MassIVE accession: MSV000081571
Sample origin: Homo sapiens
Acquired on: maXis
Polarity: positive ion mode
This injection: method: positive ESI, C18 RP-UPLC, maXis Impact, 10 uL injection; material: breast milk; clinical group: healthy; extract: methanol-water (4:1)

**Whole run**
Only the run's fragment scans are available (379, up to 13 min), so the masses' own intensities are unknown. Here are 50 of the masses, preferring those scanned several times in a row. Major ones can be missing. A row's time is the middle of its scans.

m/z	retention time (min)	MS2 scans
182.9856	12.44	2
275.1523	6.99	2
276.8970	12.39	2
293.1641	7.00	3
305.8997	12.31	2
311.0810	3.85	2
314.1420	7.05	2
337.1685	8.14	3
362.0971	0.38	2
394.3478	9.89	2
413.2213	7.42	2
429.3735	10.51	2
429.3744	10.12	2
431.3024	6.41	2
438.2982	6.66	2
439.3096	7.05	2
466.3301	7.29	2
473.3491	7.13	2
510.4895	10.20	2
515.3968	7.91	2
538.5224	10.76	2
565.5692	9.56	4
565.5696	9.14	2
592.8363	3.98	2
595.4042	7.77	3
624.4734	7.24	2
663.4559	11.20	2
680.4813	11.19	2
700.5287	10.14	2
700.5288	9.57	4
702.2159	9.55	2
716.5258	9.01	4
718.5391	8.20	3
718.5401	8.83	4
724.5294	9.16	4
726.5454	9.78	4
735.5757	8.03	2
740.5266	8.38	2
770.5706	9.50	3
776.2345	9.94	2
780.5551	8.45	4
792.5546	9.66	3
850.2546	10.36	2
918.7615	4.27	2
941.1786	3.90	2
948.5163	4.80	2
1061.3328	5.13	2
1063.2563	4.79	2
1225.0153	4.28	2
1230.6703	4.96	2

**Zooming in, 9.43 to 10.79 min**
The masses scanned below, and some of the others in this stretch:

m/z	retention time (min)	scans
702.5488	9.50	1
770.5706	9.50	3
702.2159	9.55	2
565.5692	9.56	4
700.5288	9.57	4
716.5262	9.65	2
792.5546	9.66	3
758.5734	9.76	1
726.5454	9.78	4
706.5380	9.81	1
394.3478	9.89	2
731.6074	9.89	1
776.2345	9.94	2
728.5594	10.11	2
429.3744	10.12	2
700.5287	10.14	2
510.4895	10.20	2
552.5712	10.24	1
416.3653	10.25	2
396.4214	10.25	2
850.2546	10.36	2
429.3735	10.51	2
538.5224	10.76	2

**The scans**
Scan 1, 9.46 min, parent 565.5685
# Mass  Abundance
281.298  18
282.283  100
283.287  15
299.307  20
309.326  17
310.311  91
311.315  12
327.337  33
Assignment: Ion formula C36H73N2O2+; adduct and structure open. Class: Fatty Acyls.
Peak formulas, by exact mass:
- m/z 327.337 C20H43N2O+
- m/z 310.311 C20H40NO+
- m/z 309.326 C20H41N2+
- m/z 299.307 C18H39N2O+

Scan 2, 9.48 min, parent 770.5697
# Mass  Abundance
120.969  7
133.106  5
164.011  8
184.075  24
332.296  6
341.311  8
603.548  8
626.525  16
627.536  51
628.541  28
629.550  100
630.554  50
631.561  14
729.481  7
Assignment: Ion formula C43H81NO8P+; adduct and structure open. Class: Glycerophospholipids.
Peak formulas, by exact mass:
- m/z 629.550 C41H73O4+
- m/z 628.541 C37H75NO4P+
- m/z 627.536 C41H71O4+
- m/z 626.525 C37H73NO4P+
- m/z 603.548 C36H76O4P+
- m/z 332.296 C22H38NO+
- m/z 184.075 C12H10NO+
- m/z 164.011 C4H7NO4P+
- m/z 120.969 C2H2O4P+

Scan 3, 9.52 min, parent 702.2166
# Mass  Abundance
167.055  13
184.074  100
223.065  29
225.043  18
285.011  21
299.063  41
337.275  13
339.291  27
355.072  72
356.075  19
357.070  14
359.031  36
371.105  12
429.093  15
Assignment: Reads as siloxane background ion.

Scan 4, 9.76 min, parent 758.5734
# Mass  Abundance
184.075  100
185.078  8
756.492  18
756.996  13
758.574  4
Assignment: [M+H]+ of PC 34:2, C42H80NO8P (rule-based lipid annotation).

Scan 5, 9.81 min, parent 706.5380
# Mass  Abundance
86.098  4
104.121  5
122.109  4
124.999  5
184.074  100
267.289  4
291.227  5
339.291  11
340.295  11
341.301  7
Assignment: Fragments are those of a phosphatidylcholine. Mass fits PC 30:0, C38H76NO8P, as [M+H]+. Sum composition; the individual chains are not resolved.
Peak formulas, by exact mass:
- m/z 339.291 C21H39O3+
- m/z 184.074 C5H15NO4P+
- m/z 124.999 C2H6O4P+

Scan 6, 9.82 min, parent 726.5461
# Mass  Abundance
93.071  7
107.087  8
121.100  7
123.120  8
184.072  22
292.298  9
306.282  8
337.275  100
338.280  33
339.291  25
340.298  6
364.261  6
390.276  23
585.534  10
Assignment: Ion formula C41H77NO7P+; adduct and structure open. Class: Glycerophospholipids.
Peak formulas, by exact mass:
- m/z 390.276 C20H41NO4P+
- m/z 364.261 C18H39NO4P+
- m/z 340.298 C24H38N+
- m/z 339.291 C21H39O3+
- m/z 337.275 C21H37O3+

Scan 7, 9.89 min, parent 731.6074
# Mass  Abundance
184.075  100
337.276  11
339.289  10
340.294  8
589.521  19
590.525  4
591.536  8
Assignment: SM 36:1;O2, C41H83N2O6P, [M+H]+; sphingomyelin by its class-specific fragments.
Peak formulas, by exact mass:
- m/z 339.289 C21H39O3+

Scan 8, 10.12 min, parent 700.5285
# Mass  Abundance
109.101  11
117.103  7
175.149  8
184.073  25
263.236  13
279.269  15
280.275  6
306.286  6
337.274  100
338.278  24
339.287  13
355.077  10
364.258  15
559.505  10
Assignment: Ion formula C39H75NO7P+; adduct and structure open. Class: Glycerophospholipids.
Peak formulas, by exact mass:
- m/z 337.274 C21H37O3+
- m/z 279.269 C19H35O+
- m/z 263.236 C18H31O+
- m/z 184.073 C5H15NO4P+
- m/z 175.149 C13H19+
- m/z 109.101 C8H13+

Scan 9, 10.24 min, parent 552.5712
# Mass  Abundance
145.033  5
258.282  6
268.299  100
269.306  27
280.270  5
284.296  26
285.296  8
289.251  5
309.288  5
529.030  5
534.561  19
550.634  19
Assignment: Ion C36H74NO2+, likely [M+H]+ of C36H73NO2; structure open.
Peak formulas, by exact mass:
- m/z 534.561 C36H72NO+ (H2O lost)
- m/z 284.296 C18H38NO+
- m/z 268.299 C18H38N+
Structure candidates for C36H73NO2 [M+H]+, most likely first:
- 25% N-[(2S,3R)-3-hydroxyoctadecan-2-yl]octadecanamide, CCCCCCCCCCCCCCCCCC(=O)NC(C)C(O)CCCCCCCCCCCCCCC
- 6% N-(12-hydroxyoctadecyl)octadecanamide, CCCCCCCCCCCCCCCCCC(=O)NCCCCCCCCCCCC(O)CCCCCC
- 69% not listed

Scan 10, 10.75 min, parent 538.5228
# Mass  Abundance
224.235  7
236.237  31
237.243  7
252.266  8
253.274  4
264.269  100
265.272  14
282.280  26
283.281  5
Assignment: Probably Cer 34:1;O2, C34H67NO3, as [M+H]+.
Peak formulas, by exact mass:
- m/z 282.280 C18H36NO+
- m/z 264.269 C18H34N+
- m/z 236.237 C16H30N+

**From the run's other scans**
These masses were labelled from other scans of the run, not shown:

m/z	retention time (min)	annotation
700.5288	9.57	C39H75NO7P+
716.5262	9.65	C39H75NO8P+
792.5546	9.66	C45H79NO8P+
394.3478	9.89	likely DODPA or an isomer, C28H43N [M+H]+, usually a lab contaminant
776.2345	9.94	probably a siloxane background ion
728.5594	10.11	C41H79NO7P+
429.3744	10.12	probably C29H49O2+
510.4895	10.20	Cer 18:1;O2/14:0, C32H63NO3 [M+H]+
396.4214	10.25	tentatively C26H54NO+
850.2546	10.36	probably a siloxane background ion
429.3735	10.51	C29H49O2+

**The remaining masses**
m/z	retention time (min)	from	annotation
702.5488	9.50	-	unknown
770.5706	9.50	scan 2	C43H81NO8P+
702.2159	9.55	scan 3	probably a siloxane background ion
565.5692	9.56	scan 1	C36H73N2O2+
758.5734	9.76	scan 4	PC 34:2, C42H80NO8P [M+H]+
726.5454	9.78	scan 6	C41H77NO7P+
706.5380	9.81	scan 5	PC 30:0, C38H76NO8P [M+H]+
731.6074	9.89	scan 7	SM 36:1;O2, C41H83N2O6P [M+H]+
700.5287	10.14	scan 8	C39H75NO7P+
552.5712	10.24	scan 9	probably C36H73NO2 [M+H]+
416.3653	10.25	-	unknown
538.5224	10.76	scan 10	likely Cer 34:1;O2, C34H67NO3 [M+H]+